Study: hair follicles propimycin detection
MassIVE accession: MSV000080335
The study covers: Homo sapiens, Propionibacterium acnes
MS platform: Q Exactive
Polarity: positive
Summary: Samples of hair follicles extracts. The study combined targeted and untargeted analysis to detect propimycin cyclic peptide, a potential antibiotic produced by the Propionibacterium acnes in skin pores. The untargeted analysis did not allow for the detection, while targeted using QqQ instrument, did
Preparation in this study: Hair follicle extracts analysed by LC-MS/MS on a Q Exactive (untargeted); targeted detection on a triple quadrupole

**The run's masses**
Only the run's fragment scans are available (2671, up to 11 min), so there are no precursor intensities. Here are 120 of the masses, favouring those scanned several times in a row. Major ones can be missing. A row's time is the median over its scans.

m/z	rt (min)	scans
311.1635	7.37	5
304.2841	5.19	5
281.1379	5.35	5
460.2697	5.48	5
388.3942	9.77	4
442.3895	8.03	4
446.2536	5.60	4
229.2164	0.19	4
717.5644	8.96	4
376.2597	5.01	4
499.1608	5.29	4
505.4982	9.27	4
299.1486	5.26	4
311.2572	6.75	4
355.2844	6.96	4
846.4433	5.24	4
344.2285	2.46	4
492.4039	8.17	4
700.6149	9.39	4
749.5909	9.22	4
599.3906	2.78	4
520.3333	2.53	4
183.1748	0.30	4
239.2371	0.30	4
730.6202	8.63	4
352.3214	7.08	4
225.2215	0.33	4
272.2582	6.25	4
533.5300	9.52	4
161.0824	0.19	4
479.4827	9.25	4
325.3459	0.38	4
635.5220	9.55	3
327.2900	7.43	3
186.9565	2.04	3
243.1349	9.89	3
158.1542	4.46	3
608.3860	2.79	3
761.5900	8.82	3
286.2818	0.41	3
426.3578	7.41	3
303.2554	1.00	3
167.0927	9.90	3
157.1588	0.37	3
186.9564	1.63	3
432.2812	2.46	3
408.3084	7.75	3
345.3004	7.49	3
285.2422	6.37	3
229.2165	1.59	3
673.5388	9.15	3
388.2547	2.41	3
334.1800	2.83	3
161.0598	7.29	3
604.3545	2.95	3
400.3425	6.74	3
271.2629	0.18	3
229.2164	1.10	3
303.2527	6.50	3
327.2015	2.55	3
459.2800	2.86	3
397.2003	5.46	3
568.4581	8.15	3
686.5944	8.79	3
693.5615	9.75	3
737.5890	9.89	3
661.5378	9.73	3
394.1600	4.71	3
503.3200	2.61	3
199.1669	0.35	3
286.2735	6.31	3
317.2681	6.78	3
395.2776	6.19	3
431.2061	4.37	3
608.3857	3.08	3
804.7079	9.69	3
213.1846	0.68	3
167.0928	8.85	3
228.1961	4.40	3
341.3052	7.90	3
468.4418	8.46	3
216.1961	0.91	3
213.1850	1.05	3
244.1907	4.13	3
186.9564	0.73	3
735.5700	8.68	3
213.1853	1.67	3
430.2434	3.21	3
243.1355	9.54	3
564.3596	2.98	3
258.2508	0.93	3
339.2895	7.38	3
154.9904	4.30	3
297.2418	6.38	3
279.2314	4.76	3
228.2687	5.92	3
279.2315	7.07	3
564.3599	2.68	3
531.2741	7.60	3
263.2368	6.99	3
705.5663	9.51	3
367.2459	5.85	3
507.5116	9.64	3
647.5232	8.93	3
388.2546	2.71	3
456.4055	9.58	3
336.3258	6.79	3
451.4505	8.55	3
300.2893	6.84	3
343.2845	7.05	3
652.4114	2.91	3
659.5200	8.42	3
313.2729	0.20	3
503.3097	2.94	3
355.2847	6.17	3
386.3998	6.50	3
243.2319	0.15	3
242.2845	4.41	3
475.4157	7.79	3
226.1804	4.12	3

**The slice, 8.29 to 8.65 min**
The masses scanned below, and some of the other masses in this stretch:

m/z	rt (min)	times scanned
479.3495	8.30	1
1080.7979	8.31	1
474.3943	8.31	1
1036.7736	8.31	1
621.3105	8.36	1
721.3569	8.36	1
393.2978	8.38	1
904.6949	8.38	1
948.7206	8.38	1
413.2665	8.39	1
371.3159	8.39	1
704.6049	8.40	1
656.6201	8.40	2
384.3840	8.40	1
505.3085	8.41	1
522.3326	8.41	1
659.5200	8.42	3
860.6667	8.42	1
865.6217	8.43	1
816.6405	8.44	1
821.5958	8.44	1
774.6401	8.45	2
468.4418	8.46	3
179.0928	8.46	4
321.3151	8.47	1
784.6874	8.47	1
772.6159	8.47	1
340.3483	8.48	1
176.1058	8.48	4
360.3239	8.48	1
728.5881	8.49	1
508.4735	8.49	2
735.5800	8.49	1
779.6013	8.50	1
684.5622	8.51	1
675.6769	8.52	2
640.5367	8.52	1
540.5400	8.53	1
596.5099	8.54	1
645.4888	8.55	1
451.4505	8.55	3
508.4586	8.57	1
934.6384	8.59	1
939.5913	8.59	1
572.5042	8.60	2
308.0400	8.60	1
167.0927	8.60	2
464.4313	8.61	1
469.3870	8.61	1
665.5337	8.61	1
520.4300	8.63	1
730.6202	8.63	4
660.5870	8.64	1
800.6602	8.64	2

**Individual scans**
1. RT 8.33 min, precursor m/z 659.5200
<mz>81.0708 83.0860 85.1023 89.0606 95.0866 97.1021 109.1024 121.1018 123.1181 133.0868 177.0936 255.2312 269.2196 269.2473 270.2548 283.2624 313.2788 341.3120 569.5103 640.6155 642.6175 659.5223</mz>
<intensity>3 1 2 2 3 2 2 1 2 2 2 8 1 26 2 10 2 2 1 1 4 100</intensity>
Low-mass fragments fit 133.0868 C6H13O3+, 97.1021 C7H13+, 95.0866 C7H11+, 89.0606 C4H9O2+, 81.0708 C6H9+.

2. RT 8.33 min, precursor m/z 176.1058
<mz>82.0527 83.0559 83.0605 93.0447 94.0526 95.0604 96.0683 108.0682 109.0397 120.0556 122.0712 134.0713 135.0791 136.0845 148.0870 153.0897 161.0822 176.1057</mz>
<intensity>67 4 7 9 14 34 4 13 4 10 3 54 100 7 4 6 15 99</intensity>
Unknown.

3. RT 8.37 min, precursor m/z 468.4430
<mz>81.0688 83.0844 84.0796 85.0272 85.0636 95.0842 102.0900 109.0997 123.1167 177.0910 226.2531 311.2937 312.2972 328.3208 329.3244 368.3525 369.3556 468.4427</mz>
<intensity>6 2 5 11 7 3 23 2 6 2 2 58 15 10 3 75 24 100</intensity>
Best ion formula, uncertain: C29H58NO3+. A better scan would help confirm this.
Candidates for C29H57NO3 [M+H]+, with the chance of each:
- CCCCCCCCCCCCCCCCCC(=O)OCCN1C(C)(C)CC(O)CC1(C)C, p=20%
- other, p=80%
Annotated peaks:
- 468.4427: C29H58NO3+ precursor
- 368.3525: C23H46NO2+
- 328.3208: C20H42NO2+
- 311.2937: C20H39O2+

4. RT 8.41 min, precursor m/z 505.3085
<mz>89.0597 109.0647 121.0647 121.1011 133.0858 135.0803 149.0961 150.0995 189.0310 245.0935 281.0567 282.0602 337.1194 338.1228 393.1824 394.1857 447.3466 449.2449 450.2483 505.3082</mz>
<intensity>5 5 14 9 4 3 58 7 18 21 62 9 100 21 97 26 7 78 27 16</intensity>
Neutral losses: C4H8 to 449.2449.

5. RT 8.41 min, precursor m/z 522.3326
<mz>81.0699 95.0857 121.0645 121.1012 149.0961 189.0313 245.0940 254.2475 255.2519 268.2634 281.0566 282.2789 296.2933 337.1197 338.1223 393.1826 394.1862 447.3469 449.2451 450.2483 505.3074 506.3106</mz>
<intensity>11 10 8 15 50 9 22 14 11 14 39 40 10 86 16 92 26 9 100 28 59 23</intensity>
Formula candidates: C31H44N3O4+ 0.69. If C31H44N3O4+: fragments: 505.3074 C31H41N2O4+, 449.2451 C27H33N2O4+, 393.1826 C23H25N2O4+, 337.1197 C19H17N2O4+, 296.2933 C19H38NO+, 282.2789 C18H36NO+, 281.0566 C15H9N2O4+, 268.2634 C17H34NO+, 254.2475 C16H32NO+, 149.0961 C10H13O+, 121.0645 C8H9O+, 95.0857 C7H11+, 81.0699 C6H9+. Neutral losses: NH3 to 505.3074.

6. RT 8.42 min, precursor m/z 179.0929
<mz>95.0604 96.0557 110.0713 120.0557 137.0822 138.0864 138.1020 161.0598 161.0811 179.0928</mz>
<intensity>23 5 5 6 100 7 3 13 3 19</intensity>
Ion C8H11N4O+, likely [M+H]+ of C8H10N4O; structure open.
Annotated peaks:
- 179.0928: C8H11N4O+ precursor
- 137.0822: C6H9N4+ (C2H2O lost)
- 120.0557: C6H6N3+ (C2H5NO lost)
- 110.0713: C5H8N3+ (C3H3NO lost)
- 96.0557: C4H6N3+ (C4H5NO lost)
- 95.0604: C5H7N2+ (C3H4N2O lost)

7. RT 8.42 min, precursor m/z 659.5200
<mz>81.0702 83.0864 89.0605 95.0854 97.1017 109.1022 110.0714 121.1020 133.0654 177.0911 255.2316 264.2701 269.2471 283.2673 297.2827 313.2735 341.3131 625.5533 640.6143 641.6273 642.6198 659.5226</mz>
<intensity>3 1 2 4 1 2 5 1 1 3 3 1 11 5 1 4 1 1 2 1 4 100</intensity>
Low-mass fragments fit 109.1022 C8H13+, 97.1017 C7H13+, 95.0854 C7H11+, 89.0605 C4H9O2+, 83.0864 C6H11+, 81.0702 C6H9+. Commonly read as 89.0605 (polyethylene glycol unit), though other structures fit.

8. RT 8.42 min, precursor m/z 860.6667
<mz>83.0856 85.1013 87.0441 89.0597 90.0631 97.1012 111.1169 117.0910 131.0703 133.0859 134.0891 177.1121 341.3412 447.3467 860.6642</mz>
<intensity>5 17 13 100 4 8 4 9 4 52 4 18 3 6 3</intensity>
[M+NH4]+ of C44H90O14; a weak lead is CCCCCCCCCCCCCCCCCCOCCOCCOCCOCCOCCOCCOCCOCCOCCOCCOCCOCCOCCO or something close to it.
Annotated peaks:
- 860.6642: C44H94NO14+ precursor
- 447.3467: C28H47O4+
- 177.1121: C8H17O4+
- 133.0859: C6H13O3+
- 117.0910: C6H13O2+
- 111.1169: C8H15+
- 97.1012: C7H13+
- 89.0597: C4H9O2+
- 87.0441: C4H7O2+
- 85.1013: C6H13+
- 83.0856: C6H11+

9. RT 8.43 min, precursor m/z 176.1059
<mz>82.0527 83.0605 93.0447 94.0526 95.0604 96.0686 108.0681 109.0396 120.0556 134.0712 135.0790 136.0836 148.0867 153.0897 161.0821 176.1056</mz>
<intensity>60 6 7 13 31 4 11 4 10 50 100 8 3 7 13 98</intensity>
No confident match or formula.

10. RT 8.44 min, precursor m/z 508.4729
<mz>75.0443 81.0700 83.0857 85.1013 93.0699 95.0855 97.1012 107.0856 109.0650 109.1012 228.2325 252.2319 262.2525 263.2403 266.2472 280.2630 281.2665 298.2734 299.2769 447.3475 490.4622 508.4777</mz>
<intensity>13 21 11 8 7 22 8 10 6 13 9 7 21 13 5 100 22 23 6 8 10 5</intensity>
Ion C32H62NO3+, likely [M+H-H2O]+ of C32H63NO4; structure open.
Annotated peaks:
- 508.4777: C32H62NO3+ precursor
- 490.4622: C32H60NO2+ (H2O lost)
- 298.2734: C18H36NO2+
- 280.2630: C18H34NO+
- 266.2472: C17H32NO+
- 262.2525: C18H32N+
- 252.2319: C16H30NO+
- 228.2325: C14H30NO+
- 109.1012: C8H13+
- 109.0650: C7H9O+
- 107.0856: C8H11+
- 97.1012: C7H13+
- 95.0855: C7H11+
- 93.0699: C7H9+
- 85.1013: C6H13+
- 83.0857: C6H11+
- 81.0700: C6H9+
- 75.0443: C3H7O2+

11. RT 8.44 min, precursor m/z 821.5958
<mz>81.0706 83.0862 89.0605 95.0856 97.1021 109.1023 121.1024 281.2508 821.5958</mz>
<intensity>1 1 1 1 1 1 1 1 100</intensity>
Ion C42H86NaO13+, likely [M+Na]+ of C42H86O13; structure open. Class: Organooxygen compounds. Another ion of the same compound would help confirm this.
Annotated peaks:
- 821.5958: C42H86NaO13+ precursor
- 97.1021: C7H13+
- 95.0856: C7H11+
- 89.0605: C4H9O2+
- 83.0862: C6H11+
- 81.0706: C6H9+

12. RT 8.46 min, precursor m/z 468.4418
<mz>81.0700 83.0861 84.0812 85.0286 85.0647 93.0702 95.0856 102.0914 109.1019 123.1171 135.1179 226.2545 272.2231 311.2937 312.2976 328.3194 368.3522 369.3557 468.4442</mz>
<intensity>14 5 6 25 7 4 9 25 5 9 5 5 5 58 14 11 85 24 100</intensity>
Best ion formula, uncertain: C29H58NO3+.
Annotated peaks:
- 468.4442: C29H58NO3+ precursor
- 368.3522: C23H46NO2+
- 328.3194: C20H42NO2+
- 311.2937: C20H39O2+
- 272.2231: C15H30NO3+
- 226.2545: C15H32N+
- 109.1019: C8H13+
- 102.0914: C5H12NO+
- 95.0856: C7H11+
- 93.0702: C7H9+
- 85.0647: C5H9O+
- 85.0286: C4H5O2+
- 84.0812: C5H10N+
- 83.0861: C6H11+
- 81.0700: C6H9+

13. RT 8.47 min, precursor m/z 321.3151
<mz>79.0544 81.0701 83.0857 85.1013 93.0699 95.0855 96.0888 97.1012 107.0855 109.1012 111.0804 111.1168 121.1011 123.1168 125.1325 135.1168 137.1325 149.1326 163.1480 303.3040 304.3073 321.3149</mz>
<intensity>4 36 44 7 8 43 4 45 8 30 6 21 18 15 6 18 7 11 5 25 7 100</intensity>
Ion formula C22H41O+; adduct and structure open.
Annotated peaks:
- 321.3149: C22H41O+ precursor
- 303.3040: C22H39+ (H2O lost)
- 163.1480: C12H19+
- 149.1326: C11H17+
- 137.1325: C10H17+
- 125.1325: C9H17+
- 111.1168: C8H15+
- 111.0804: C7H11O+
- 109.1012: C8H13+
- 107.0855: C8H11+
- 97.1012: C7H13+
- 95.0855: C7H11+
- 93.0699: C7H9+
- 85.1013: C6H13+
- 83.0857: C6H11+
- 81.0701: C6H9+
- 79.0544: C6H7+

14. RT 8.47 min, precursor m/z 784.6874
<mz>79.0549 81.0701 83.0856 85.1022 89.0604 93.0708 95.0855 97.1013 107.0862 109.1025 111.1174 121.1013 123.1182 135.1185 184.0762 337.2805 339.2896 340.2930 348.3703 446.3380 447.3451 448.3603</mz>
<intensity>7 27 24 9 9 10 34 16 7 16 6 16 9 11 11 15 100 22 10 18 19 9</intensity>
Low-mass fragments fit 111.1174 C8H15+, 107.0862 C8H11+, 97.1013 C7H13+, 95.0855 C7H11+, 93.0708 C7H9+, 89.0604 C4H9O2+, 85.1022 C6H13+, 83.0856 C6H11+, 81.0701 C6H9+, 79.0549 C6H7+.

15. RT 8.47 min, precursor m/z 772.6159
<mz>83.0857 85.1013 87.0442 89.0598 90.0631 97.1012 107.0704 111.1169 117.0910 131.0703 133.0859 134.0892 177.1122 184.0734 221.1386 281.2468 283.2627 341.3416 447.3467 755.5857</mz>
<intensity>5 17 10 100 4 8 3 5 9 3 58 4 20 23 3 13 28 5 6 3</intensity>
[M+NH4]+ of C40H82O12; a weak lead is CCCCCCCCCCCCCCCCCCOCCOCCOCCOCCOCCOCCOCCOCCOCCOCCOCCO or something close to it.
Annotated peaks:
- 341.3416: C22H45O2+
- 283.2627: C18H35O2+
- 281.2468: C18H33O2+
- 177.1122: C8H17O4+
- 133.0859: C6H13O3+
- 117.0910: C6H13O2+
- 111.1169: C8H15+
- 97.1012: C7H13+
- 89.0598: C4H9O2+
- 87.0442: C4H7O2+
- 85.1013: C6H13+
- 83.0857: C6H11+

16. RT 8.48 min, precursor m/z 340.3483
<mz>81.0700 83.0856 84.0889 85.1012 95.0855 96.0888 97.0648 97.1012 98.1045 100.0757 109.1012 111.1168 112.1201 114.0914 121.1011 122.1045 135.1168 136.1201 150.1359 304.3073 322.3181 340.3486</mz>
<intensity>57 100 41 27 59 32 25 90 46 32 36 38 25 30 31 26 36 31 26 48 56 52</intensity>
Low-mass fragments fit 111.1168 C8H15+, 109.1012 C8H13+, 97.1012 C7H13+, 95.0855 C7H11+, 85.1012 C6H13+, 83.0856 C6H11+, 81.0700 C6H9+.

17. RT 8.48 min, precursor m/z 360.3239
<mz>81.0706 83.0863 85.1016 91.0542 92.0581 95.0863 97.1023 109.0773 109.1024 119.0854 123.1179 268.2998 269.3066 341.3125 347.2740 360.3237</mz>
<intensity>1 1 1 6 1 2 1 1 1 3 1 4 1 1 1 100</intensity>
Tentatively the lipid FA 22:1 amide (C22H43NO, [M+Na]+). Another ion of the same compound would help confirm this.
Annotated peaks:
- 360.3237: C22H43NNaO+ precursor
- 268.2998: C18H38N+ (C4H5NaO lost)
- 119.0854: C9H11+
- 97.1023: C7H13+
- 95.0863: C7H11+
- 91.0542: C7H7+
- 85.1016: C6H13+
- 83.0863: C6H11+
- 81.0706: C6H9+

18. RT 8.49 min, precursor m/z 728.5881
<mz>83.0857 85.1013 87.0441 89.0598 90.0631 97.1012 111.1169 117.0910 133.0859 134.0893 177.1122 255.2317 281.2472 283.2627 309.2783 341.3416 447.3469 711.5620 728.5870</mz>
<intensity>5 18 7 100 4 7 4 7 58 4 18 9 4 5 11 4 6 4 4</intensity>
[M+NH4]+ of C38H78O11; a weak lead is CCCCCCCCCCCCCCCCCCOCCOCCOCCOCCOCCOCCOCCOCCOCCOCCO or something close to it. Class: Organooxygen compounds.
Annotated peaks:
- 728.5870: C38H82NO11+ precursor
- 309.2783: C20H37O2+
- 283.2627: C18H35O2+
- 281.2472: C18H33O2+
- 255.2317: C16H31O2+
- 117.0910: C6H13O2+
- 97.1012: C7H13+
- 87.0441: C4H7O2+
- 85.1013: C6H13+
- 83.0857: C6H11+

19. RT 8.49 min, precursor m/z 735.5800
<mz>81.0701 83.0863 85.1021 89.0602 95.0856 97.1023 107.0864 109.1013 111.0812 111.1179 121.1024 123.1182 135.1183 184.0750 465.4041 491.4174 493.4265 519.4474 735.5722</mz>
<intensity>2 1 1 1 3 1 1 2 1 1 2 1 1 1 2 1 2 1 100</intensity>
Low-mass fragments fit 111.1179 C8H15+, 111.0812 C7H11O+, 109.1013 C8H13+, 107.0864 C8H11+, 95.0856 C7H11+, 89.0602 C4H9O2+, 85.1021 C6H13+, 83.0863 C6H11+, 81.0701 C6H9+. Commonly read as 89.0602 (polyethylene glycol unit), though other structures fit.

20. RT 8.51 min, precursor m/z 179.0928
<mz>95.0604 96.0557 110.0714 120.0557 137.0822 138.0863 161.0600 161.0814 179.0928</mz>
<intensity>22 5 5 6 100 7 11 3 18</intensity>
Ion C8H11N4O+, likely [M+H]+ of C8H10N4O; structure open.
Annotated peaks:
- 179.0928: C8H11N4O+ precursor
- 137.0822: C6H9N4+ (C2H2O lost)
- 120.0557: C6H6N3+ (C2H5NO lost)
- 110.0714: C5H8N3+ (C3H3NO lost)
- 96.0557: C4H6N3+ (C4H5NO lost)
- 95.0604: C5H7N2+ (C3H4N2O lost)

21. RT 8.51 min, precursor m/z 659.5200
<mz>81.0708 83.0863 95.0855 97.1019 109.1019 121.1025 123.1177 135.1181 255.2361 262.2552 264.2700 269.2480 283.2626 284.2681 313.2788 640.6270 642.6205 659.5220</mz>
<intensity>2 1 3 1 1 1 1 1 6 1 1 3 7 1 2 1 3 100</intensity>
Best ion formula, uncertain: C39H72NaO6+.
Annotated peaks:
- 659.5220: C39H72NaO6+ precursor
- 283.2626: C18H35O2+
- 269.2480: C17H33O2+
- 109.1019: C8H13+
- 97.1019: C7H13+
- 95.0855: C7H11+
- 83.0863: C6H11+
- 81.0708: C6H9+

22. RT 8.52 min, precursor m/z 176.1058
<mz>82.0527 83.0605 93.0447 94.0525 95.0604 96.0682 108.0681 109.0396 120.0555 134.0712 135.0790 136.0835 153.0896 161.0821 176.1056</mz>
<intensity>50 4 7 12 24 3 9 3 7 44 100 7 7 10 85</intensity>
Best ion formula, uncertain: C11H14NO+. This spectrum alone may not be enough to confirm it.

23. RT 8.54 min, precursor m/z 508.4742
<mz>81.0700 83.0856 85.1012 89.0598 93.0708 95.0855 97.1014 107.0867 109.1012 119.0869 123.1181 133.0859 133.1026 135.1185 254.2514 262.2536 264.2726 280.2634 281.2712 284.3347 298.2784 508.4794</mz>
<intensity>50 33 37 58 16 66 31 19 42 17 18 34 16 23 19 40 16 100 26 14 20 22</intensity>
Ion C32H62NO3+, likely [M+H-H2O]+ of C32H63NO4; structure open.
Annotated peaks:
- 280.2634: C18H34NO+
- 262.2536: C18H32N+
- 109.1012: C8H13+
- 97.1014: C7H13+
- 95.0855: C7H11+
- 93.0708: C7H9+
- 85.1012: C6H13+
- 83.0856: C6H11+
- 81.0700: C6H9+

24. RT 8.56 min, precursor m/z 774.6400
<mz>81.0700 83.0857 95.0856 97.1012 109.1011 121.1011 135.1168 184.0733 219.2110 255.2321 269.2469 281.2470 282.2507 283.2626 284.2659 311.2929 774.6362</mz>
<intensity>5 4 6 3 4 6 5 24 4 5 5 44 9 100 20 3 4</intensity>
Low-mass fragments fit 95.0856 C7H11+, 81.0700 C6H9+.

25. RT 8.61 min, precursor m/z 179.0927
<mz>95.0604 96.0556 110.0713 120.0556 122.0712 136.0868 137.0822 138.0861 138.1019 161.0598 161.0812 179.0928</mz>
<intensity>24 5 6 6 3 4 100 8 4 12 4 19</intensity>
Ion formula C8H11N4O+; adduct and structure open.
Annotated peaks:
- 179.0928: C8H11N4O+ precursor
- 137.0822: C6H9N4+ (C2H2O lost)
- 120.0556: C6H6N3+ (C2H5NO lost)
- 110.0713: C5H8N3+ (C3H3NO lost)
- 96.0556: C4H6N3+ (C4H5NO lost)
- 95.0604: C5H7N2+ (C3H4N2O lost)

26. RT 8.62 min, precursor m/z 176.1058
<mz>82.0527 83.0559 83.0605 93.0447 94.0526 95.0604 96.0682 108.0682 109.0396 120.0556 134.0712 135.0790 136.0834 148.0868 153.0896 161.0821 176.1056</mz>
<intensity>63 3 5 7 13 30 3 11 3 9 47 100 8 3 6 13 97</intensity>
No confident match or formula.

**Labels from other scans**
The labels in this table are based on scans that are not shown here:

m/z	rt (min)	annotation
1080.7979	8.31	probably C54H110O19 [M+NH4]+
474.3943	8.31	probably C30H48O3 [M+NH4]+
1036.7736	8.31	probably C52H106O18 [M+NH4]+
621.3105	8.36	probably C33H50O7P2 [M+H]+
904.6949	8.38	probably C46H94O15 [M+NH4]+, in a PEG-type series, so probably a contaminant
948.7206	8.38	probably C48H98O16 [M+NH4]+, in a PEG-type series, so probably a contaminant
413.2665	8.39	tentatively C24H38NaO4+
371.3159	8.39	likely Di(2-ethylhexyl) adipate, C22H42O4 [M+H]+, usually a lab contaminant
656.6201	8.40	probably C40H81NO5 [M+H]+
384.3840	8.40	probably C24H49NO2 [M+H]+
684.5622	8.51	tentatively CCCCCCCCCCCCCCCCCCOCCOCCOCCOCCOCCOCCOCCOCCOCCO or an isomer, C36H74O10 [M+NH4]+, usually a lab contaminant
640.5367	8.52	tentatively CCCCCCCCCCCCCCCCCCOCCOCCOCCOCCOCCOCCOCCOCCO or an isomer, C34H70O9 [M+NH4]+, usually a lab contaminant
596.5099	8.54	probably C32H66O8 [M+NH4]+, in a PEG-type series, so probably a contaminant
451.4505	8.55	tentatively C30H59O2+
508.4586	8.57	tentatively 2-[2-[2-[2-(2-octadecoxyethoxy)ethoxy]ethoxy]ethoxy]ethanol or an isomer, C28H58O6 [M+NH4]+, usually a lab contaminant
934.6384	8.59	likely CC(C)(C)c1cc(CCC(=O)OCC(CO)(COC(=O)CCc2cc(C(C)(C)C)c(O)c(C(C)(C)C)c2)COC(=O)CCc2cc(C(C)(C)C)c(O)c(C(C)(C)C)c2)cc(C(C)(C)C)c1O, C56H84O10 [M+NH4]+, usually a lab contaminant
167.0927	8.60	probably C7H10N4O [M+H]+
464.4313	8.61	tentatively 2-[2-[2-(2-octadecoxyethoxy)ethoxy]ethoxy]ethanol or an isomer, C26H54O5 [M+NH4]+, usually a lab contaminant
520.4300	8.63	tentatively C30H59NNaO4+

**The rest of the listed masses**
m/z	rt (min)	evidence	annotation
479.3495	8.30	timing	probably [M+Na]+ of the molecule that gives 474.3943 (C30H48O3)
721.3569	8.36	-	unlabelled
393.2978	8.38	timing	probably [M+Na]+ of the molecule that gives 371.3159 (likely Di(2-ethylhexyl) adipate), usually a lab contaminant
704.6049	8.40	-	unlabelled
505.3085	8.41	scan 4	unlabelled
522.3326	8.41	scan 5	unlabelled
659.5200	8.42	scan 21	tentatively C39H72NaO6+
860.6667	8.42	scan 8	tentatively CCCCCCCCCCCCCCCCCCOCCOCCOCCOCCOCCOCCOCCOCCOCCOCCOCCOCCOCCO or an isomer, C44H90O14 [M+NH4]+, usually a lab contaminant
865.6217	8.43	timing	probably [M+Na]+ of the molecule that gives 860.6667 (C44H90O14), usually a lab contaminant
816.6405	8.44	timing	probably [M+NH4]+ of the molecule that gives 821.5958 (C42H86O13)
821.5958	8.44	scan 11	probably C42H86O13 [M+Na]+
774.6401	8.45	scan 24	unlabelled
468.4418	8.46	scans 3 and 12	tentatively C29H58NO3+
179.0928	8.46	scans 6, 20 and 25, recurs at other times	probably C8H10N4O [M+H]+ (perhaps background, or a peak's tail)
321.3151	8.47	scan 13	C22H41O+
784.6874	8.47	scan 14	unlabelled
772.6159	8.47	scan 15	tentatively CCCCCCCCCCCCCCCCCCOCCOCCOCCOCCOCCOCCOCCOCCOCCOCCOCCO or an isomer, C40H82O12 [M+NH4]+, usually a lab contaminant
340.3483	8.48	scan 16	unlabelled
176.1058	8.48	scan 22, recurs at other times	tentatively C11H14NO+ (perhaps background, or a peak's tail)
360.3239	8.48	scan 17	tentatively FA 22:1 amide, C22H43NO [M+Na]+, usually a lab contaminant
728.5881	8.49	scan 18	tentatively CCCCCCCCCCCCCCCCCCOCCOCCOCCOCCOCCOCCOCCOCCOCCOCCO or an isomer, C38H78O11 [M+NH4]+, usually a lab contaminant
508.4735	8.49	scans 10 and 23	probably C32H63NO4 [M+H-H2O]+
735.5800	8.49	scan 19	unlabelled
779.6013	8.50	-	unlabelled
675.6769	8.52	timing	probably [2M+H]+ of the molecule that gives 360.3239 (tentatively FA 22:1 amide), usually a lab contaminant
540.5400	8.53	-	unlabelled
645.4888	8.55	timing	probably [M+Na]+ of the molecule that gives 640.5367 (tentatively CCCCCCCCCCCCCCCCCCOCCOCCOCCOCCOCCOCCOCCOCCO or an isomer), usually a lab contaminant
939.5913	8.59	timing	probably [M+Na]+ of the molecule that gives 934.6384 (C56H84O10), usually a lab contaminant
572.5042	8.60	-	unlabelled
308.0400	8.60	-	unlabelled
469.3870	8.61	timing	probably [M+Na]+ of the molecule that gives 464.4313 (C26H54O5), usually a lab contaminant
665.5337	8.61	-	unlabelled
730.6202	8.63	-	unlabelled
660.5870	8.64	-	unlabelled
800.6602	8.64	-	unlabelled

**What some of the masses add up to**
- At 8.31 min, 2 masses probably come from one molecule, C30H48O3: 474.3943 [M+NH4]+ and 479.3495 [M+Na]+.
- At 8.39 min, 2 masses probably come from one molecule, likely Di(2-ethylhexyl) adipate (C22H42O4), usually a lab contaminant: 371.3159 [M+H]+ and 393.2978 [M+Na]+.
- At 8.42 min, 2 masses probably come from one molecule, tentatively CCCCCCCCCCCCCCCCCCOCCOCCOCCOCCOCCOCCOCCOCCOCCOCCOCCOCCOCCO or an isomer (C44H90O14), usually a lab contaminant: 860.6667 [M+NH4]+ and 865.6217 [M+Na]+.
- At 8.44 min, 2 masses probably come from one molecule, C42H86O13: 821.5958 [M+Na]+ and 816.6405 [M+NH4]+.
- At 8.48 min, 2 masses probably come from one molecule, tentatively FA 22:1 amide (C22H43NO), usually a lab contaminant: 360.3239 [M+Na]+ and 675.6769 [2M+H]+.
- At 8.52 min, 2 masses probably come from one molecule, tentatively CCCCCCCCCCCCCCCCCCOCCOCCOCCOCCOCCOCCOCCOCCO or an isomer (C34H70O9), usually a lab contaminant: 640.5367 [M+NH4]+ and 645.4888 [M+Na]+.
- At 8.59 min, 2 masses probably come from one molecule, likely CC(C)(C)c1cc(CCC(=O)OCC(CO)(COC(=O)CCc2cc(C(C)(C)C)c(O)c(C(C)(C)C)c2)COC(=O)CCc2cc(C(C)(C)C)c(O)c(C(C)(C)C)c2)cc(C(C)(C)C)c1O (C56H84O10), usually a lab contaminant: 934.6384 [M+NH4]+ and 939.5913 [M+Na]+.
- At 8.61 min, 2 masses probably come from one molecule, tentatively 2-[2-[2-(2-octadecoxyethoxy)ethoxy]ethoxy]ethanol or an isomer (C26H54O5), usually a lab contaminant: 464.4313 [M+NH4]+ and 469.3870 [M+Na]+.